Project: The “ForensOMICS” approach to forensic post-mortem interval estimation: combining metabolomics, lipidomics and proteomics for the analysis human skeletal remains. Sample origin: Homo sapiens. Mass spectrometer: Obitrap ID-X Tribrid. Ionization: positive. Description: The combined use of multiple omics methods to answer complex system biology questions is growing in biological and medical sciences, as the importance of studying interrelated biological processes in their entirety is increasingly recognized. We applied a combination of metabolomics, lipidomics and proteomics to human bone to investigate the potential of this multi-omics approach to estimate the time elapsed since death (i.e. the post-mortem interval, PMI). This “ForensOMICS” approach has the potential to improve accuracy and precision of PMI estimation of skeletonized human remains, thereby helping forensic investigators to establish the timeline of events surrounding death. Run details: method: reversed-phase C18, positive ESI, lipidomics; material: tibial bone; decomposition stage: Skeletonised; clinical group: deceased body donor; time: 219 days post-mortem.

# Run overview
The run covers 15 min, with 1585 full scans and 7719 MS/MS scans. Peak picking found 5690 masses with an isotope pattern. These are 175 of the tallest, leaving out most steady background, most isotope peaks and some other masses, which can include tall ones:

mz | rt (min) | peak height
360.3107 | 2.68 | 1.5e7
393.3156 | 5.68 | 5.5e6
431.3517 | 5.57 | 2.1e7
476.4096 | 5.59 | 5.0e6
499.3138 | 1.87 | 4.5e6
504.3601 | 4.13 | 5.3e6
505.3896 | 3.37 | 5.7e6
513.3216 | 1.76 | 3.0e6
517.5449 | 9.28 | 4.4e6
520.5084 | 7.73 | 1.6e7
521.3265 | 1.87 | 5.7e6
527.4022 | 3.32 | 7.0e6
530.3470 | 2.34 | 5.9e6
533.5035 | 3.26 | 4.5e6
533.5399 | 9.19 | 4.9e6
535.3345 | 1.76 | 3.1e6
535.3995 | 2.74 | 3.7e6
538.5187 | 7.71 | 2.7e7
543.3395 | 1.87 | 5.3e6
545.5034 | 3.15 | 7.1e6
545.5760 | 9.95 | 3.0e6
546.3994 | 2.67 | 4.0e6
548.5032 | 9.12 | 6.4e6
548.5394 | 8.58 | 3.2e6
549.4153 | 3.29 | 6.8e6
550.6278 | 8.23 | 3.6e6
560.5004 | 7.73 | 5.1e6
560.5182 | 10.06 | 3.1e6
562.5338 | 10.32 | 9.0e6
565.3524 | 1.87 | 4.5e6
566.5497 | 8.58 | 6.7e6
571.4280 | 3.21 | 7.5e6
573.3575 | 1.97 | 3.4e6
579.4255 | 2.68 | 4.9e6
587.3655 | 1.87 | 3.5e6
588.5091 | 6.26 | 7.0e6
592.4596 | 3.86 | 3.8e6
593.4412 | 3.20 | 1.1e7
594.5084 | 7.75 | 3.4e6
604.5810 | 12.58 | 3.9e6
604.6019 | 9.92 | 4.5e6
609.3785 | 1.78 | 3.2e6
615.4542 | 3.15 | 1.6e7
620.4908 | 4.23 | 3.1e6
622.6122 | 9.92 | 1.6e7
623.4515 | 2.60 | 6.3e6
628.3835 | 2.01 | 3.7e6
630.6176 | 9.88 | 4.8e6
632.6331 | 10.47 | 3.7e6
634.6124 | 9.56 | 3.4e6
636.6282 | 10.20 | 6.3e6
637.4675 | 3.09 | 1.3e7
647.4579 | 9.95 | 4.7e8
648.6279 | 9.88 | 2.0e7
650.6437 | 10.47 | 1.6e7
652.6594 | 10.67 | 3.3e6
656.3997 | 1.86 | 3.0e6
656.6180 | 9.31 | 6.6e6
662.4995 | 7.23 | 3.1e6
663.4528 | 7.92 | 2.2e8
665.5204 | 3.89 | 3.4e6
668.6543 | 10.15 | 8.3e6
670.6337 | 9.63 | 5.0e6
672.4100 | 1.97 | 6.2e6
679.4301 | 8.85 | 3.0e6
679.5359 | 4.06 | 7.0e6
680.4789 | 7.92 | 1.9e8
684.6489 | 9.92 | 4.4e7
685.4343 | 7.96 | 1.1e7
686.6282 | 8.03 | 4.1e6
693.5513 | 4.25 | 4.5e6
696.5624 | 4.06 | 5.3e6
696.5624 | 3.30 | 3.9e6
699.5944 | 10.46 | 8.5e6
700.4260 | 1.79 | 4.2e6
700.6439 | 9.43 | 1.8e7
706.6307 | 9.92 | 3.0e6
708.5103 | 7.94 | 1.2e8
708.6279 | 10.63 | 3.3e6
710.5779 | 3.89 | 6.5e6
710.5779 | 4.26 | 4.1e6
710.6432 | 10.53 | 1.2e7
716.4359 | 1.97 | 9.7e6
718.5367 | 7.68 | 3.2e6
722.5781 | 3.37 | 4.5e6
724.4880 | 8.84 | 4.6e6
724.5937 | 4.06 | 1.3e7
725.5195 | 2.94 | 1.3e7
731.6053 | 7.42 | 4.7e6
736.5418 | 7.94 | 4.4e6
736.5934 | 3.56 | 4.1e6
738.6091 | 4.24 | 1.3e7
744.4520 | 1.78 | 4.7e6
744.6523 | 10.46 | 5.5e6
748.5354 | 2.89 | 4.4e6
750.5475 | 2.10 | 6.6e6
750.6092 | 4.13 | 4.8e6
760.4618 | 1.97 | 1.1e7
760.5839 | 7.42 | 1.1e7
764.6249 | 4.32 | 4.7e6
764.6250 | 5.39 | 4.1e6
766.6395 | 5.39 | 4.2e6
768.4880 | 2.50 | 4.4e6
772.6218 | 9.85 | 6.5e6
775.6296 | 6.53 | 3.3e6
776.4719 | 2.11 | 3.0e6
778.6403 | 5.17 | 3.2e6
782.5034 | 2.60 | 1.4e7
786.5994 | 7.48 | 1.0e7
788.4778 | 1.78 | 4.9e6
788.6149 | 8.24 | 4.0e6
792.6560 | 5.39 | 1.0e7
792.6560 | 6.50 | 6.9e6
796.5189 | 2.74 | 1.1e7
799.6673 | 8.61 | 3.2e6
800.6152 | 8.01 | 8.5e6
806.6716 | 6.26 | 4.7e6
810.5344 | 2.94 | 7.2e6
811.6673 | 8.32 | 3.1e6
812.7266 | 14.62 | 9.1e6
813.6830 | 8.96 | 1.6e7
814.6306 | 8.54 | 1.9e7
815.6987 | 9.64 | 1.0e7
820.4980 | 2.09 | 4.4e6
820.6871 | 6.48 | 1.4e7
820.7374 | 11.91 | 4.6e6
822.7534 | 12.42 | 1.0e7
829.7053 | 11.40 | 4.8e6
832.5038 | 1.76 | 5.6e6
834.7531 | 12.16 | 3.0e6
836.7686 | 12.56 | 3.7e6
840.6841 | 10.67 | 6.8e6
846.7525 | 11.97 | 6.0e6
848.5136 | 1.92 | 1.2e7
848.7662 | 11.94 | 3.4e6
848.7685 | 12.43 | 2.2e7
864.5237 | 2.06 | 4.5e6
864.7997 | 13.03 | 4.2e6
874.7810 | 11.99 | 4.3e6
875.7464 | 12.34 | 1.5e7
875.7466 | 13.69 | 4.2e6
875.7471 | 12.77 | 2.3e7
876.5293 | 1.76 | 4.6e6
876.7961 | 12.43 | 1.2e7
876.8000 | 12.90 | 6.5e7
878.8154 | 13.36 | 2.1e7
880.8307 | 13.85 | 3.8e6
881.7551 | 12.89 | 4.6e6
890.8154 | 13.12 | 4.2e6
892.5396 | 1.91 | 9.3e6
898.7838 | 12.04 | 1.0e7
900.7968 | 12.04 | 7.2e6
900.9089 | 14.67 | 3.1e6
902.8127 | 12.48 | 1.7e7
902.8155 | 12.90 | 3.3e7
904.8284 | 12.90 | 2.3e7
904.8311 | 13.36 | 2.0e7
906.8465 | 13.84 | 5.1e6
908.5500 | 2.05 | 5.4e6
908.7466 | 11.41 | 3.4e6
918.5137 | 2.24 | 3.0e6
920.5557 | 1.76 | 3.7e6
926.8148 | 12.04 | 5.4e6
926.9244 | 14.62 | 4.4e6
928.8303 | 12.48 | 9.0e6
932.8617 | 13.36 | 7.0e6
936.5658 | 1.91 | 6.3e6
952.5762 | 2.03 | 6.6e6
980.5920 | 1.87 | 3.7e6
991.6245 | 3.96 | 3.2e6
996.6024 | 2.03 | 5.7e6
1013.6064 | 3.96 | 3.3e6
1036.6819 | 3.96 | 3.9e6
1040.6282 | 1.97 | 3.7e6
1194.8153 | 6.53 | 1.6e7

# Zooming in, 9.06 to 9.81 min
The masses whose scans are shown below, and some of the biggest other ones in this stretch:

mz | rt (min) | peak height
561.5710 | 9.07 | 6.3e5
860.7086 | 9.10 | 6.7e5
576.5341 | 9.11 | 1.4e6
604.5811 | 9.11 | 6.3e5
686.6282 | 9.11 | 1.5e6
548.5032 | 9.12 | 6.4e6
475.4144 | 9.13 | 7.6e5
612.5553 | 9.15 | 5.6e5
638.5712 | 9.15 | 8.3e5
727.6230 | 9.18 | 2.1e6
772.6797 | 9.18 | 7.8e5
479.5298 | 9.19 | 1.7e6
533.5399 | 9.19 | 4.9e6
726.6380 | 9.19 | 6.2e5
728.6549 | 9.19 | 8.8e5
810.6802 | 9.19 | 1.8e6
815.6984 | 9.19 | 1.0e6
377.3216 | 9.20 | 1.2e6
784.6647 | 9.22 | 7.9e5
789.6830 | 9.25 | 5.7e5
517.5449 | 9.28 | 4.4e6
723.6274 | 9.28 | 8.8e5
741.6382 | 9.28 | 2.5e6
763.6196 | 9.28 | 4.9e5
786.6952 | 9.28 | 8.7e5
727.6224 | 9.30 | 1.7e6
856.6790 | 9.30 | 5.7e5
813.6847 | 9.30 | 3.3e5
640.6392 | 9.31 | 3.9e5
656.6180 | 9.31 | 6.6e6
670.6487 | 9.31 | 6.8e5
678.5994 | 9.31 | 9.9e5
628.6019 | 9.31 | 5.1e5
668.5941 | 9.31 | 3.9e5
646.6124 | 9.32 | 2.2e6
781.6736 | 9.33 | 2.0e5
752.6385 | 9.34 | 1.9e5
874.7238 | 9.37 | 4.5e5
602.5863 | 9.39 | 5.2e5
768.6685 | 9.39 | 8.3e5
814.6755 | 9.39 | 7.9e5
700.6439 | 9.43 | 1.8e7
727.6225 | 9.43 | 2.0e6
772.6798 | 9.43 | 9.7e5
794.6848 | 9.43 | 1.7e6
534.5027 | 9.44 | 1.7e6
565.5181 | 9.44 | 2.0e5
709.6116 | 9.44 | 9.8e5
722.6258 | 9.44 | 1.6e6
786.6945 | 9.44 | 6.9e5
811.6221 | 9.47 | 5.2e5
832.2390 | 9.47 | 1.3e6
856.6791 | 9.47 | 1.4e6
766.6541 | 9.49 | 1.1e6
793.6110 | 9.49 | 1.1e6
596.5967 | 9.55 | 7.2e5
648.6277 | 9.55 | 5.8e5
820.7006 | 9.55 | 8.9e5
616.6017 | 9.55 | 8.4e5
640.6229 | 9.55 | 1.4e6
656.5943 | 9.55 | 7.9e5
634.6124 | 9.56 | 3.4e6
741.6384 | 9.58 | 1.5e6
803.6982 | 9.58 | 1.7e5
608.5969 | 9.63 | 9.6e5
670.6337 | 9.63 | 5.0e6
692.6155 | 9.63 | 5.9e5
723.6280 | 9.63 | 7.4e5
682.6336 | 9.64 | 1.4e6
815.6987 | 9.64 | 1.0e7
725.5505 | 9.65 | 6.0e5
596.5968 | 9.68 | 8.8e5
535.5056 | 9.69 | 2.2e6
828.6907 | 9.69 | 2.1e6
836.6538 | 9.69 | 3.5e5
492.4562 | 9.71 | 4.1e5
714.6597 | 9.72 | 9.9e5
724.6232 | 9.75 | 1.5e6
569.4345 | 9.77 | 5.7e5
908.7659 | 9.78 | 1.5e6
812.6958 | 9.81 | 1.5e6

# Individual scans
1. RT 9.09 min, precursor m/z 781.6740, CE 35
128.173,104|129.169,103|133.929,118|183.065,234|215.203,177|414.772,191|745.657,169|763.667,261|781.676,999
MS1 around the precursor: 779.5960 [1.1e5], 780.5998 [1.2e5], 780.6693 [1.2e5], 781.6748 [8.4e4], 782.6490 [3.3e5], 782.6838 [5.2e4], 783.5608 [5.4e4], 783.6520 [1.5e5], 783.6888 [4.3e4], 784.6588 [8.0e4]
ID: Tentative composition C47H90NO7+. What was isolated is the M+1 isotope of that ion.

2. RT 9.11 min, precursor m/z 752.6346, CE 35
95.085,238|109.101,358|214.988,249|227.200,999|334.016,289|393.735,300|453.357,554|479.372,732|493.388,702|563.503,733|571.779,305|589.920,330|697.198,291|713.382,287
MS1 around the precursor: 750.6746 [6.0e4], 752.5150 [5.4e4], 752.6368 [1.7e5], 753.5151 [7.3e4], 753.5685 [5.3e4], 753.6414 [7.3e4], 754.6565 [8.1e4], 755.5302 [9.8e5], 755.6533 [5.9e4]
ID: Low-mass fragments fit 109.101 C8H13+, 95.085 C7H11+.

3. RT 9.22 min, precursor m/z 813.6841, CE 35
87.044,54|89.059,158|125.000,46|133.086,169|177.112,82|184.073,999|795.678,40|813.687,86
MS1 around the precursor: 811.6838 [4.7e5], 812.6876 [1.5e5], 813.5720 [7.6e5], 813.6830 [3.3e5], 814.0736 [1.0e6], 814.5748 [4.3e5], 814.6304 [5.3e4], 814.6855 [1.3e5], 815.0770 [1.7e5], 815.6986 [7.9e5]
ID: [M+H]+ of SM 42:2;O2, C47H93N2O6P. Confidence 0.97.
Peak assignments:
  87.044 C4H7O2+
  125.000 C2H6O4P+
  184.073 C5H15NO4P+
  813.687 precursor

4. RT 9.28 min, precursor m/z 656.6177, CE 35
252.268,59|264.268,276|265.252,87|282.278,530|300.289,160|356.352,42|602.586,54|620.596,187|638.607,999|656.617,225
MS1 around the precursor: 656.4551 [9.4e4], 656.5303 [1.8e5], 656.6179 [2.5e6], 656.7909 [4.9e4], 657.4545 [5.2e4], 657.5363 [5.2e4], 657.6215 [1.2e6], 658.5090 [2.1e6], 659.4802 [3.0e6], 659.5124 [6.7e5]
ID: A weak lead: Cer 40:0;O4, C40H81NO5, [M+H]+. Confidence 0.55.
Peak assignments:
  252.268 C17H34N+
  264.268 C18H34N+
  265.252 C18H33O+
  282.278 C18H36NO+
  300.289 C18H38NO2+
  356.352 C22H46NO2+
  602.586 C40H76NO2+ (loss of 3 H2O)
  620.596 C40H78NO3+ (loss of 2 H2O)
  638.607 C40H80NO4+ (loss of H2O)
  656.617 precursor

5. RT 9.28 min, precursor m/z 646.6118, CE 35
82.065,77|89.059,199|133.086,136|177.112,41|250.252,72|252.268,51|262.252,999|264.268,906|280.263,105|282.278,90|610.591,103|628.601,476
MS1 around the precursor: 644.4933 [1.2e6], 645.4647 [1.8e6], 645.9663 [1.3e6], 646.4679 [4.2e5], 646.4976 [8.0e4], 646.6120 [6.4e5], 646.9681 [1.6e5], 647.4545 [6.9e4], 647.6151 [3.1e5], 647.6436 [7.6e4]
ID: [M+H]+ of Cer 42:3;O2, C42H79NO3. Confidence 0.97.
Peak assignments:
  82.065 C5H8N+
  250.252 C17H32N+
  252.268 C17H34N+
  262.252 C18H32N+
  264.268 C18H34N+
  280.263 C18H34NO+
  282.278 C18H36NO+
  610.591 C42H76NO+ (loss of 2 H2O)
  628.601 C42H78NO2+ (loss of H2O)

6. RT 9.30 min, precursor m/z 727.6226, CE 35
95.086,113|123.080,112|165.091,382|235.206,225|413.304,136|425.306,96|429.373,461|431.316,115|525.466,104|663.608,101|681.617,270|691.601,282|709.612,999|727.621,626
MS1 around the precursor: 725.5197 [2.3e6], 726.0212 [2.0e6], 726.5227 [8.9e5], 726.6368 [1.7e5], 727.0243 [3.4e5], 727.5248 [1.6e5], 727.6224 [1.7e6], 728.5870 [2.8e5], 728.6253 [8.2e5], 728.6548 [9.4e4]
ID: Level 4: C47H83O5+.
Peak assignments:
  95.086 C7H11+
  123.080 C8H11O+
  165.091 C10H13O2+
  235.206 C16H27O+
  413.304 C27H41O3+
  429.373 C29H49O2+
  525.466 C36H61O2+
  681.617 C46H81O3+ (loss of CH2O2)
  691.601 C47H79O3+ (loss of 2 H2O)
  709.612 C47H81O4+ (loss of H2O)
  727.621 precursor

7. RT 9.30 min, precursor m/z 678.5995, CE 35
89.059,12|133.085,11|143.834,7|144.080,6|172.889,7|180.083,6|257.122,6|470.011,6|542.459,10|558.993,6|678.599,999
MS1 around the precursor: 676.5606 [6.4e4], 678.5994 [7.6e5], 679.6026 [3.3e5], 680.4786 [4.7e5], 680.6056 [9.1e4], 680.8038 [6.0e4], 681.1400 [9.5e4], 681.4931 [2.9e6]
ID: Appears at about the same time as scan 4, and the two masses fit one molecule, C40H81NO5, as [M+H]+ there and [M+Na]+ here. That would make the ion C40H81NNaO5+.

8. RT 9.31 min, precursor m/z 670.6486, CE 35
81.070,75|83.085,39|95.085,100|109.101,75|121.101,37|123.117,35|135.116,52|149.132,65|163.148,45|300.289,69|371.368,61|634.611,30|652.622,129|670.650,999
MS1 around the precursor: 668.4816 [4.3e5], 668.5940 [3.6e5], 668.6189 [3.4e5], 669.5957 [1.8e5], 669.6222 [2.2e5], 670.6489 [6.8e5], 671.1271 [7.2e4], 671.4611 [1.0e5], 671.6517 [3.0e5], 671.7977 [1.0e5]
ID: Low-mass fragments fit 163.148 C12H19+, 149.132 C11H17+, 135.116 C10H15+, 123.117 C9H15+, 121.101 C9H13+, 109.101 C8H13+, 95.085 C7H11+, 83.085 C6H11+, 81.070 C6H9+.

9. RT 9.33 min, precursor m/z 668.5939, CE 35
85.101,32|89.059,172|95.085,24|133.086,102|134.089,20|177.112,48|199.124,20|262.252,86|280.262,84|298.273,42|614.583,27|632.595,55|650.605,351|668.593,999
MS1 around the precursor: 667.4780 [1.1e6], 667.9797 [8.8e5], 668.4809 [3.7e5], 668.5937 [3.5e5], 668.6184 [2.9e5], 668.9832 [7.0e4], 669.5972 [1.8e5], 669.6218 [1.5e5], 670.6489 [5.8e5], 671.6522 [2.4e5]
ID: Appears at about the same time as scan 5, and the two masses fit one molecule, C42H79NO3, as [M+H]+ there and [M+Na]+ here. That would make the ion C42H79NNaO3+.
Peak assignments:
  85.101 C6H13+
  95.085 C7H11+
  262.252 C18H32N+
  280.262 C18H34NO+
  298.273 C18H36NO2+
  614.583 C39H77NNaO2+ (loss of C3H2O)
  668.593 precursor

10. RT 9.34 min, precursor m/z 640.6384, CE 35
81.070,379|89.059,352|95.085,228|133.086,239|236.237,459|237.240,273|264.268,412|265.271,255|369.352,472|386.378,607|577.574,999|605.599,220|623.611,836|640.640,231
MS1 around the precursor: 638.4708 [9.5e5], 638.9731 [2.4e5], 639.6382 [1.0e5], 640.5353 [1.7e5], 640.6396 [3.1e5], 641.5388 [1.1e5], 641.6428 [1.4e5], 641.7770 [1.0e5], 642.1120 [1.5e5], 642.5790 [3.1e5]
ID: Precursor loses NH3 to 623.611. Low-mass fragments fit 95.085 C7H11+, 89.059 C4H9O2+, 81.070 C6H9+.

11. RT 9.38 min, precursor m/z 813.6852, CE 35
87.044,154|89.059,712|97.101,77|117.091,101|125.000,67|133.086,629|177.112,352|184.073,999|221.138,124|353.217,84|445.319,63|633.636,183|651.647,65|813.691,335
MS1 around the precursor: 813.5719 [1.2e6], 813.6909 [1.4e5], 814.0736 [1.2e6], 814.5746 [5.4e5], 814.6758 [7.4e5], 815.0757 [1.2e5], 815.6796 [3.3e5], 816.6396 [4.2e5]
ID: [M+H]+ of SM 42:2;O2, C47H93N2O6P. Confidence 0.94.
Peak assignments:
  87.044 C4H7O2+
  97.101 C7H13+
  117.091 C6H13O2+
  125.000 C2H6O4P+
  184.073 C5H15NO4P+
  813.691 precursor

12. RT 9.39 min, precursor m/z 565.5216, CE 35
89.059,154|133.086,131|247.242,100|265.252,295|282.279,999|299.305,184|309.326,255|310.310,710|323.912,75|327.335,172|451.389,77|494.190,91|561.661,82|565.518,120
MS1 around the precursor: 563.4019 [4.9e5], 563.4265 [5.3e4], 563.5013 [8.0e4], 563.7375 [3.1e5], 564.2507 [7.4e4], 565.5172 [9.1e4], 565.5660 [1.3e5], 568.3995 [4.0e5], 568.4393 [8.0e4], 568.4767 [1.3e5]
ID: Low-mass fragments fit 89.059 C4H9O2+. The spectrum may be mixed.

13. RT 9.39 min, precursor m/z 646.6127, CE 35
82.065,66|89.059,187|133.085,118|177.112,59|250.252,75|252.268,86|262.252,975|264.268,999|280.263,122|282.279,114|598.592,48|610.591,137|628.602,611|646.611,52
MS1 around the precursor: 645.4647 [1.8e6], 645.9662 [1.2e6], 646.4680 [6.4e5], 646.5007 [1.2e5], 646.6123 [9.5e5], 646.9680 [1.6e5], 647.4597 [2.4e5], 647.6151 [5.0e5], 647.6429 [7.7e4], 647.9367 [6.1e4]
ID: [M+H]+ of Cer 42:3;O2, C42H79NO3. Confidence 0.97.
Peak assignments:
  82.065 C5H8N+
  250.252 C17H32N+
  252.268 C17H34N+
  262.252 C18H32N+
  264.268 C18H34N+
  280.263 C18H34NO+
  282.279 C18H36NO+
  598.592 C41H76NO+ (loss of CH4O2)
  610.591 C42H76NO+ (loss of 2 H2O)
  628.602 C42H78NO2+ (loss of H2O)
  646.611 precursor

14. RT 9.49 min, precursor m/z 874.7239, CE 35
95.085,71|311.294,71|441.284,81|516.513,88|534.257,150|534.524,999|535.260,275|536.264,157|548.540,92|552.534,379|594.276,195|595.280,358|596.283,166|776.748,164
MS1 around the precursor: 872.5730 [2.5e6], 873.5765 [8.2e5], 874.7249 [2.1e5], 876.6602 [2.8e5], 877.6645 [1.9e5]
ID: Tentative composition C50H101NO8P+. A better scan would help confirm this. Confidence 0.75.
Peak assignments:
  95.085 C7H11+
  311.294 C20H39O2+
  516.513 C35H66NO+
  534.524 C35H68NO2+
  548.540 C36H70NO2+
  552.534 C35H70NO3+
  776.748 C50H98NO4+ (loss of H3PO4)

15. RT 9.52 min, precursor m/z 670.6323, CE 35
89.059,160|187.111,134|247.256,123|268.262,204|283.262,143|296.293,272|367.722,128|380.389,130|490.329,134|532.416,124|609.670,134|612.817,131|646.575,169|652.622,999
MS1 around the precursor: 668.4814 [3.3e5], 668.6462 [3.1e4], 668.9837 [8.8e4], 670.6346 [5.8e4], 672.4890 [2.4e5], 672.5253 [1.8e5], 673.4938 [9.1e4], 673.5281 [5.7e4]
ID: [M+H]+ of Cer 41:0;O4, C41H83NO5. Confidence 1.00.
Peak assignments:
  187.111 C13H15O+
  268.262 C17H34NO+
  283.262 C18H35O2+
  296.293 C19H38NO+
  380.389 C25H50NO+
  652.622 C41H82NO4+ (loss of H2O)

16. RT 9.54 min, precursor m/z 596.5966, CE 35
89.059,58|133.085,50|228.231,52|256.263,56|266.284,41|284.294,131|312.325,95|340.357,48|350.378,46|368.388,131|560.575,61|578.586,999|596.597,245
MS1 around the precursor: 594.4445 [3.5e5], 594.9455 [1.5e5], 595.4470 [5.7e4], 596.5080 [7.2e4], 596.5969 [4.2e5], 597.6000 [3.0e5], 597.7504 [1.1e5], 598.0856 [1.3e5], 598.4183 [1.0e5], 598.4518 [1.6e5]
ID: [M+H]+ of C38H77NO3. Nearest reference: Cer 38:0;O2; the fit is partial.
Peak assignments:
  256.263 C16H34NO+
  266.284 C18H36N+
  284.294 C18H38NO+
  312.325 C20H42NO+
  340.357 C22H46NO+
  560.575 C38H74NO+ (loss of 2 H2O)
  578.586 C38H76NO2+ (loss of H2O)
  596.597 precursor

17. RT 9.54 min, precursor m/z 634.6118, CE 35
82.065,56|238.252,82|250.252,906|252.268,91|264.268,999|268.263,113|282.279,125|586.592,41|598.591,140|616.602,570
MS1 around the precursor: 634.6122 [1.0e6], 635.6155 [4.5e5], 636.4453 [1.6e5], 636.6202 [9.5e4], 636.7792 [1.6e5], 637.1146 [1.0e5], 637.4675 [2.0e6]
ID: Fragments are those of a ceramide. Mass fits Cer 41:2;O2, C41H79NO3, as [M+H]+. Only the total of carbons and double bonds is known.
Peak assignments:
  82.065 C5H8N+
  238.252 C16H32N+
  250.252 C17H32N+
  252.268 C17H34N+
  264.268 C18H34N+
  268.263 C17H34NO+
  282.279 C18H36NO+
  586.592 C40H76NO+ (loss of CH4O2)
  598.591 C41H76NO+ (loss of 2 H2O)
  616.602 C41H78NO2+ (loss of H2O)

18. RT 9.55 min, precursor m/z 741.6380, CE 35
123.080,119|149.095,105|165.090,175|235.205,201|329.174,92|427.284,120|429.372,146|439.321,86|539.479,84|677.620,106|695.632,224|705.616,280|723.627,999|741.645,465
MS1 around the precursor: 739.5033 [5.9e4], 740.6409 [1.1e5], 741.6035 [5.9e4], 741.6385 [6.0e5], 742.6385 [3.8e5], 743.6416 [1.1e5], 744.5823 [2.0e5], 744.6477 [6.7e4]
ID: Tentative composition C48H85O5+. Confidence 0.58.
Peak assignments:
  123.080 C8H11O+
  149.095 C10H13O+
  165.090 C10H13O2+
  235.205 C16H27O+
  329.174 C20H25O4+
  429.372 C29H49O2+
  539.479 C37H63O2+
  677.620 C47H81O2+ (loss of CH2O2 + H2O)
  695.632 C47H83O3+ (loss of CH2O2)
  705.616 C48H81O3+ (loss of 2 H2O)
  723.627 C48H83O4+ (loss of H2O)
  741.645 precursor

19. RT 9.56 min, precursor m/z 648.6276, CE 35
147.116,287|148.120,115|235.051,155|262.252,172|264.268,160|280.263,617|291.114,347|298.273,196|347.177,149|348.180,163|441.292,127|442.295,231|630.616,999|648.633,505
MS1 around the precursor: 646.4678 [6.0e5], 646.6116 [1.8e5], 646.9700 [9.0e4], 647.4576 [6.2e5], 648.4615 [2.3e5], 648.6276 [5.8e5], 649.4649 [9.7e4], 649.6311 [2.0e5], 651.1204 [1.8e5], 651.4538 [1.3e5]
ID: Composition C42H82NO3+; not identified further. Confidence 0.98. Class: Sphingolipids.
Peak assignments:
  147.116 C11H15+
  262.252 C18H32N+
  264.268 C18H34N+
  280.263 C18H34NO+
  298.273 C18H36NO2+
  630.616 C42H80NO2+ (loss of H2O)
  648.633 precursor

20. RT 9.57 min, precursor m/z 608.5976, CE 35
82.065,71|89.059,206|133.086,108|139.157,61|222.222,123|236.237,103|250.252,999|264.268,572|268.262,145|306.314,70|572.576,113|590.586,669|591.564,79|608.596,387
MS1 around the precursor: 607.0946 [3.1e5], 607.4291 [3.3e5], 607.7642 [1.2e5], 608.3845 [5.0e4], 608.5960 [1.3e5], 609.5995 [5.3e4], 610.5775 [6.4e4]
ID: Likely formula C39H77NO3 ([M+H]+, ion C39H78NO3+). Confidence 0.97. Class: Sphingolipids.
Peak assignments:
  82.065 C5H8N+
  222.222 C15H28N+
  236.237 C16H30N+
  250.252 C17H32N+
  264.268 C18H34N+
  268.262 C17H34NO+
  306.314 C21H40N+
  572.576 C39H74NO+ (loss of 2 H2O)
  590.586 C39H76NO2+ (loss of H2O)
  608.596 precursor

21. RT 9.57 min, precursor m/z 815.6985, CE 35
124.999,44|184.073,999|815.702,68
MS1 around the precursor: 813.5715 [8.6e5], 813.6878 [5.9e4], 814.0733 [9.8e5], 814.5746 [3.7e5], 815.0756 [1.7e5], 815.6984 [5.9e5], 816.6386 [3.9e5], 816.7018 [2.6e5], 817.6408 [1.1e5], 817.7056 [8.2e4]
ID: [M+H]+ of SM 42:1;O2, C47H95N2O6P. Confidence 0.97.
Peak assignments:
  124.999 C2H6O4P+
  184.073 C5H15NO4P+
  815.702 precursor

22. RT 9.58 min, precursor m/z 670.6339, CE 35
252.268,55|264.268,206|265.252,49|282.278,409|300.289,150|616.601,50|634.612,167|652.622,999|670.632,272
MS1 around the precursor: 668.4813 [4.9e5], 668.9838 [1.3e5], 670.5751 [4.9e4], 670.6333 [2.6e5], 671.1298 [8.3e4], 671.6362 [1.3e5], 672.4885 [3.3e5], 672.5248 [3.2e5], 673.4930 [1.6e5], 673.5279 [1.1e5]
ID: Likely formula C41H83NO5 ([M+H]+, ion C41H84NO5+). Confidence 0.98.
Peak assignments:
  252.268 C17H34N+
  264.268 C18H34N+
  265.252 C18H33O+
  282.278 C18H36NO+
  300.289 C18H38NO2+
  616.601 C41H78NO2+ (loss of 3 H2O)
  634.612 C41H80NO3+ (loss of 2 H2O)
  652.622 C41H82NO4+ (loss of H2O)
  670.632 precursor

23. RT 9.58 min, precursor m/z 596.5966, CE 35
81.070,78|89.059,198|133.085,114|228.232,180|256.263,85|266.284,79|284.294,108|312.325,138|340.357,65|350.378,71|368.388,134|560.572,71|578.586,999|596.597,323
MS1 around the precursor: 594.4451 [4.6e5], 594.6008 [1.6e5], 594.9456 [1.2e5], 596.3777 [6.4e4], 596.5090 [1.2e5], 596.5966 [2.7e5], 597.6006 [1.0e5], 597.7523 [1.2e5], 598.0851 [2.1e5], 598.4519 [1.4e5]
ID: Likely formula C38H77NO3 ([M+H]+, ion C38H78NO3+). Confidence 0.95.
Peak assignments:
  81.070 C6H9+
  228.232 C14H30NO+
  256.263 C16H34NO+
  266.284 C18H36N+
  284.294 C18H38NO+
  312.325 C20H42NO+
  340.357 C22H46NO+
  350.378 C24H48N+
  368.388 C24H50NO+
  578.586 C38H76NO2+ (loss of H2O)
  596.597 precursor

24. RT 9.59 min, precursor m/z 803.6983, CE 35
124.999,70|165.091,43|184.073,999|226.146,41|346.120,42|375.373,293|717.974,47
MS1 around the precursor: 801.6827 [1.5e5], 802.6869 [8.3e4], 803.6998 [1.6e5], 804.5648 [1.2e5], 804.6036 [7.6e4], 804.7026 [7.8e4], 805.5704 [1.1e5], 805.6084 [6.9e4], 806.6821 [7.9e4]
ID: SM 41:0;O2, C46H95N2O6P, [M+H]+; sphingomyelin by its class-specific fragments. Sum composition; the individual chains are not resolved.
Peak assignments:
  124.999 C2H6O4P+
  165.091 C10H13O2+
  184.073 C5H15NO4P+

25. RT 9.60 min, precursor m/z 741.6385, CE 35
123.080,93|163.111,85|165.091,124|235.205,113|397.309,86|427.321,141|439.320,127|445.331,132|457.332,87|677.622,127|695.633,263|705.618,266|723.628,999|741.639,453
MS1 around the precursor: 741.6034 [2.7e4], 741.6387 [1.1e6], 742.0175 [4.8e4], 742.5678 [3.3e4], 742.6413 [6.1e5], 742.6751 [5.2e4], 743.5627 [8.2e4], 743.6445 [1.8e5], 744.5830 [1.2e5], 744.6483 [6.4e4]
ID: Tentative composition C48H85O5+. Confidence 0.58.
Peak assignments:
  123.080 C8H11O+
  163.111 C11H15O+
  165.091 C10H13O2+
  235.205 C16H27O+
  397.309 C27H41O2+
  427.321 C28H43O3+
  445.331 C28H45O4+
  677.622 C47H81O2+ (loss of CH2O2 + H2O)
  695.633 C47H83O3+ (loss of CH2O2)
  705.618 C48H81O3+ (loss of 2 H2O)
  723.628 C48H83O4+ (loss of H2O)
  741.639 precursor

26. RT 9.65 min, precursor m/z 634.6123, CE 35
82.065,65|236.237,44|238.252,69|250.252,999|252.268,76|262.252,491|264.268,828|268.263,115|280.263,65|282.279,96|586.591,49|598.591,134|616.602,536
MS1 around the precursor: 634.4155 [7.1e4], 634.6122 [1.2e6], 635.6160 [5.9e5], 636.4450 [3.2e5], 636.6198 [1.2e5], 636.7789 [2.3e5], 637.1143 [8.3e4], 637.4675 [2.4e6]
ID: Cer 41:2;O2, C41H79NO3, [M+H]+; ceramide by its class-specific fragments. Sum composition; the individual chains are not resolved.
Peak assignments:
  82.065 C5H8N+
  236.237 C16H30N+
  238.252 C16H32N+
  250.252 C17H32N+
  252.268 C17H34N+
  262.252 C18H32N+
  264.268 C18H34N+
  268.263 C17H34NO+
  280.263 C18H34NO+
  282.279 C18H36NO+
  586.591 C40H76NO+ (loss of CH4O2)
  598.591 C41H76NO+ (loss of 2 H2O)
  616.602 C41H78NO2+ (loss of H2O)

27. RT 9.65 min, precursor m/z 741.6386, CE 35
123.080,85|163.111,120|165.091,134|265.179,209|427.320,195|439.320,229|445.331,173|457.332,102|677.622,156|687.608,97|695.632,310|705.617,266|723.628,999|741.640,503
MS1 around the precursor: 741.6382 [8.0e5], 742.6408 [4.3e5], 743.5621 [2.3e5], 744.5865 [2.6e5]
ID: Tentative composition C48H85O5+. Confidence 0.58.
Peak assignments:
  123.080 C8H11O+
  163.111 C11H15O+
  165.091 C10H13O2+
  265.179 C16H25O3+
  427.320 C28H43O3+
  445.331 C28H45O4+
  677.622 C47H81O2+ (loss of CH2O2 + H2O)
  687.608 C48H79O2+ (loss of 3 H2O)
  695.632 C47H83O3+ (loss of CH2O2)
  705.617 C48H81O3+ (loss of 2 H2O)
  723.628 C48H83O4+ (loss of H2O)
  741.640 precursor

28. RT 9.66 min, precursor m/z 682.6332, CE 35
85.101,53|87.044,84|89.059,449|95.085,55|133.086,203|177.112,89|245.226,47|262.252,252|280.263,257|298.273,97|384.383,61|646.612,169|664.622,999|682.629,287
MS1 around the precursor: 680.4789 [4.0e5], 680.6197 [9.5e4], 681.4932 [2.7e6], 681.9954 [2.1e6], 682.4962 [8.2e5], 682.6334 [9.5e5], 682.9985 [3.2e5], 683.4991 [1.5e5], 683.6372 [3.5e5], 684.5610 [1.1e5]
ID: Likely formula C42H83NO5 ([M+H]+, ion C42H84NO5+). Confidence 0.98. Class: Sphingolipids.
Peak assignments:
  85.101 C6H13+
  87.044 C4H7O2+
  95.085 C7H11+
  245.226 C18H29+
  262.252 C18H32N+
  280.263 C18H34NO+
  298.273 C18H36NO2+
  384.383 C24H50NO2+
  646.612 C42H80NO3+ (loss of 2 H2O)
  664.622 C42H82NO4+ (loss of H2O)
  682.629 precursor

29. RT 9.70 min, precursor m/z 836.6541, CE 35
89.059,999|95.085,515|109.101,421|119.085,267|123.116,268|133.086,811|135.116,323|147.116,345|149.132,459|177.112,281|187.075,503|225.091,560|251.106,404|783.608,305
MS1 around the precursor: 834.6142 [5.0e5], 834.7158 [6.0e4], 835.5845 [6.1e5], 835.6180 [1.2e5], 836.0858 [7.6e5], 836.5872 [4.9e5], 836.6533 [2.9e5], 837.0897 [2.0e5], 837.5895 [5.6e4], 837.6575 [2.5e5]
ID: Low-mass fragments fit 149.132 C11H17+, 147.116 C11H15+, 135.116 C10H15+, 123.116 C9H15+, 119.085 C9H11+, 109.101 C8H13+, 95.085 C7H11+, 89.059 C4H9O2+. The spectrum may be mixed.

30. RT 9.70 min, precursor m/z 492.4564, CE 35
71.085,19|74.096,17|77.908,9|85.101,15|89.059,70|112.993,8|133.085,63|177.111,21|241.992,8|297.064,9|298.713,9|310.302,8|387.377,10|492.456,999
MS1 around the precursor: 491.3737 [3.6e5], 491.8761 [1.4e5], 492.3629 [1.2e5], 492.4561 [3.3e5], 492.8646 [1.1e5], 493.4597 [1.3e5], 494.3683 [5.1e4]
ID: Low-mass fragments fit 89.059 C4H9O2+, 85.101 C6H13+, 74.096 C4H12N+, 71.085 C5H11+. The spectrum may be mixed.

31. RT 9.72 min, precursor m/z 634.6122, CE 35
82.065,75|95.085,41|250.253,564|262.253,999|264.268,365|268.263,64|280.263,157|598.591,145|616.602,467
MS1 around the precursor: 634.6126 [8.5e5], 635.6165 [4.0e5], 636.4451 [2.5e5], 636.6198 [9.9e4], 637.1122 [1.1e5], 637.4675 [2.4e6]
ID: ceramide; Cer 41:2;O2; C41H79NO3; [M+H]+. Only the total of carbons and double bonds is known.
Peak assignments:
  82.065 C5H8N+
  95.085 C7H11+
  250.253 C17H32N+
  262.253 C18H32N+
  264.268 C18H34N+
  268.263 C17H34NO+
  280.263 C18H34NO+
  598.591 C41H76NO+ (loss of 2 H2O)
  616.602 C41H78NO2+ (loss of H2O)

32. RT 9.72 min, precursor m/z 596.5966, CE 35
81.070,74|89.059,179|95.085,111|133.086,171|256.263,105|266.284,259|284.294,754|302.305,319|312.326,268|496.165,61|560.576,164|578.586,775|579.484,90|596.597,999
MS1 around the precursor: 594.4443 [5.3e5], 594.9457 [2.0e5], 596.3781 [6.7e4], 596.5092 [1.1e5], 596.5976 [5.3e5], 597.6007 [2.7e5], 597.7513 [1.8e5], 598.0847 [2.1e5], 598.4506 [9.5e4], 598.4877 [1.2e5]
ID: Likely formula C38H77NO3 ([M+H]+, ion C38H78NO3+). Confidence 0.99.
Peak assignments:
  81.070 C6H9+
  95.085 C7H11+
  256.263 C16H34NO+
  266.284 C18H36N+
  284.294 C18H38NO+
  302.305 C18H40NO2+
  312.326 C20H42NO+
  560.576 C38H74NO+ (loss of 2 H2O)
  578.586 C38H76NO2+ (loss of H2O)
  596.597 precursor

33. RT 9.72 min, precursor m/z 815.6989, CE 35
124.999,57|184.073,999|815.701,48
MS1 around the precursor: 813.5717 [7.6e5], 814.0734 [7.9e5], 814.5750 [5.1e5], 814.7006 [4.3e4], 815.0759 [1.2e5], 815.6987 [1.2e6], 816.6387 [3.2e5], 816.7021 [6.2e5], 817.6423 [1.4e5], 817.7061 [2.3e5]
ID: Likely formula C47H95N2O6P ([M+H]+, ion C47H96N2O6P+). Confidence 0.92.
Peak assignments:
  124.999 C2H6O4P+
  184.073 C5H15NO4P+
  815.701 precursor

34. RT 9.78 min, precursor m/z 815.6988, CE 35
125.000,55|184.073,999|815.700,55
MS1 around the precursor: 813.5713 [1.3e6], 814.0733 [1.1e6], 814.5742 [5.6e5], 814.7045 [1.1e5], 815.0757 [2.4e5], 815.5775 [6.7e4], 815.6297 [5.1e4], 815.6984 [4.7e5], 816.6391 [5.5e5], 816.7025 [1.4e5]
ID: SM 42:1;O2, C47H95N2O6P, [M+H]+; sphingomyelin by its class-specific fragments. Only the total of carbons and double bonds is known.
Peak assignments:
  125.000 C2H6O4P+
  184.073 C5H15NO4P+
  815.700 precursor

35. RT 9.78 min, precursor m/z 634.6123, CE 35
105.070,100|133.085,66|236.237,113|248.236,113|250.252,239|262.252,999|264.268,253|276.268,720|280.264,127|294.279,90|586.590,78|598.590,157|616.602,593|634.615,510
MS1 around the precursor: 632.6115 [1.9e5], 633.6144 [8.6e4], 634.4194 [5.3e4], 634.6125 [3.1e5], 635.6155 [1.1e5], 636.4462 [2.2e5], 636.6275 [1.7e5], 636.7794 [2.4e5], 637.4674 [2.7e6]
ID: Likely formula C41H79NO3 ([M+H]+, ion C41H80NO3+). Confidence 0.95.
Peak assignments:
  105.070 C8H9+
  236.237 C16H30N+
  248.236 C17H30N+
  250.252 C17H32N+
  262.252 C18H32N+
  264.268 C18H34N+
  276.268 C19H34N+
  280.264 C18H34NO+
  294.279 C19H36NO+
  586.590 C40H76NO+ (loss of CH4O2)
  598.590 C41H76NO+ (loss of 2 H2O)
  616.602 C41H78NO2+ (loss of H2O)
  634.615 precursor

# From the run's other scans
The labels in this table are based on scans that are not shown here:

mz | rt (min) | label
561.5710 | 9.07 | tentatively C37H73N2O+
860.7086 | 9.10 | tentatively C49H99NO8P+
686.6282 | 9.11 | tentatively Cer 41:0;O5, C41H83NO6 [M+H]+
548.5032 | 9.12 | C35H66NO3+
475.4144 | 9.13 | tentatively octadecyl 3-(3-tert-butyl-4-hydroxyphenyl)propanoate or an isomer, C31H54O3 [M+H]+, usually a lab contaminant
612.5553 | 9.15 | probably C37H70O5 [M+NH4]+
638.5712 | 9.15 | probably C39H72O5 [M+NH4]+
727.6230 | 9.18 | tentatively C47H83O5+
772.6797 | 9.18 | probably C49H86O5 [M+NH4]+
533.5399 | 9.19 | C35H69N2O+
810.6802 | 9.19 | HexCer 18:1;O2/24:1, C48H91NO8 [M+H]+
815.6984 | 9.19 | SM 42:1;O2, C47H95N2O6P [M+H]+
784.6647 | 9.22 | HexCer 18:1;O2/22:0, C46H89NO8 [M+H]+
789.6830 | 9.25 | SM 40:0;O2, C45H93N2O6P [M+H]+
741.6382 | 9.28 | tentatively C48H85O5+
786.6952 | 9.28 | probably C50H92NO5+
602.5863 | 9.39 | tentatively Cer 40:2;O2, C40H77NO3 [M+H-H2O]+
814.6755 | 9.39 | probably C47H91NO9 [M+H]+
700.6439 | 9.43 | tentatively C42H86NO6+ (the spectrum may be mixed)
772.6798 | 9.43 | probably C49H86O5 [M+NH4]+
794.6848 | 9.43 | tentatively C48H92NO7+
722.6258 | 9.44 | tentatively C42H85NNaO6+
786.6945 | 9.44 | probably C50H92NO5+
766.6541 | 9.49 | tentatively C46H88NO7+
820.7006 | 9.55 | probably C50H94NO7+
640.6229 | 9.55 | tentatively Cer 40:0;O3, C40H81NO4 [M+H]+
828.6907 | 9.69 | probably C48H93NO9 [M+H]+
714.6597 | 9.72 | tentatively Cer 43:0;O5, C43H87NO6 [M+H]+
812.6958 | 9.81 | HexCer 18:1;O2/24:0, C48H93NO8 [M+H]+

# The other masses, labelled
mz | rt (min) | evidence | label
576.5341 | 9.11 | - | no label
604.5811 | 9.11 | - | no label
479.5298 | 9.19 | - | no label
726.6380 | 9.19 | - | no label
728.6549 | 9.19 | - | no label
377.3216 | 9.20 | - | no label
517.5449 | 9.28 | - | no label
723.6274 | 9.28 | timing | probably [M+H-H2O]+ of the molecule that gives 741.6382 (tentatively C48H84O5)
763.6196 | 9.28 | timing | probably [M+Na]+ of the molecule that gives 741.6382 (tentatively C48H84O5)
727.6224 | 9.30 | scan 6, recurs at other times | C47H83O5+ (perhaps background, or a peak's tail)
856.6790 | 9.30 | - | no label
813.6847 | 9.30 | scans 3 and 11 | SM 42:2;O2, C47H93N2O6P [M+H]+
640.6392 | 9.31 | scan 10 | no label
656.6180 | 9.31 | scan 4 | tentatively Cer 40:0;O4, C40H81NO5 [M+H]+
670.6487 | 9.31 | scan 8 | no label
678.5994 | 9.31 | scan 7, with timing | probably [M+Na]+ of the molecule that gives 656.6180 (tentatively Cer 40:0;O4)
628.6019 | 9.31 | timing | probably [M+H-H2O]+ of the molecule that gives 646.6124 (Cer 42:3;O2)
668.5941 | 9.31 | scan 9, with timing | probably [M+Na]+ of the molecule that gives 646.6124 (Cer 42:3;O2)
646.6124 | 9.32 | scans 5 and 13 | Cer 42:3;O2, C42H79NO3 [M+H]+
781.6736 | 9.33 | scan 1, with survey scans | probably an isotope peak of 780.6696
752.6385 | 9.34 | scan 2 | no label
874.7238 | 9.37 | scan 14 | tentatively C50H101NO8P+
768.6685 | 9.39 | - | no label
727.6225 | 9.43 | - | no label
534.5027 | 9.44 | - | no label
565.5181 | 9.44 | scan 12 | no label
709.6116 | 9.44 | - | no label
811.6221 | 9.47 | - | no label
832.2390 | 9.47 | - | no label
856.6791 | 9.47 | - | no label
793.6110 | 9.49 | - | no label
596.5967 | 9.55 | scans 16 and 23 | tentatively Cer 38:0;O2 or an isomer, C38H77NO3 [M+H]+
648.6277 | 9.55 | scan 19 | C42H82NO3+
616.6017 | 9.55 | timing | probably [M+H-H2O]+ of the molecule that gives 634.6124 (Cer 41:2;O2)
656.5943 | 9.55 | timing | probably [M+Na]+ of the molecule that gives 634.6124 (Cer 41:2;O2)
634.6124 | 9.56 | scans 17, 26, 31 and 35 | Cer 41:2;O2, C41H79NO3 [M+H]+
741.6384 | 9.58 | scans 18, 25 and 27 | tentatively C48H85O5+
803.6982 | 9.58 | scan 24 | SM 41:0;O2, C46H95N2O6P [M+H]+
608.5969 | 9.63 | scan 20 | probably C39H77NO3 [M+H]+
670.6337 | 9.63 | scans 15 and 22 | Cer 41:0;O4, C41H83NO5 [M+H]+
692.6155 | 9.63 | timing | probably [M+Na]+ of the molecule that gives 670.6337 (Cer 41:0;O4)
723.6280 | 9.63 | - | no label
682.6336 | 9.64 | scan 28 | probably C42H83NO5 [M+H]+
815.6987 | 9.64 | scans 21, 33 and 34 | SM 42:1;O2, C47H95N2O6P [M+H]+
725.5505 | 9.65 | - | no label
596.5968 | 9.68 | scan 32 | probably C38H77NO3 [M+H]+
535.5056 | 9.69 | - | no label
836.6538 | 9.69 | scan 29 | no label
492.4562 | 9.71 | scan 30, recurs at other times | no label (perhaps background, or a peak's tail)
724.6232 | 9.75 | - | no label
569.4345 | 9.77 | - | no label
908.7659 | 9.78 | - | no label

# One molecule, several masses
- At 9.28 min, 3 masses probably come from one molecule, C48H84O5: 741.6382 [M+H]+, 763.6196 [M+Na]+ and 723.6274 [M+H-H2O]+.
- At 9.31 min, 2 masses probably come from one molecule, tentatively Cer 40:0;O4 (C40H81NO5): 656.6180 [M+H]+ and 678.5994 [M+Na]+.
- At 9.32 min, 3 masses probably come from one molecule, Cer 42:3;O2 (C42H79NO3): 646.6124 [M+H]+, 668.5941 [M+Na]+ and 628.6019 [M+H-H2O]+.
- At 9.56 min, 3 masses probably come from one molecule, Cer 41:2;O2 (C41H79NO3): 634.6124 [M+H]+, 656.5943 [M+Na]+ and 616.6017 [M+H-H2O]+.
- At 9.63 min, 2 masses probably come from one molecule, Cer 41:0;O4 (C41H83NO5): 670.6337 [M+H]+ and 692.6155 [M+Na]+.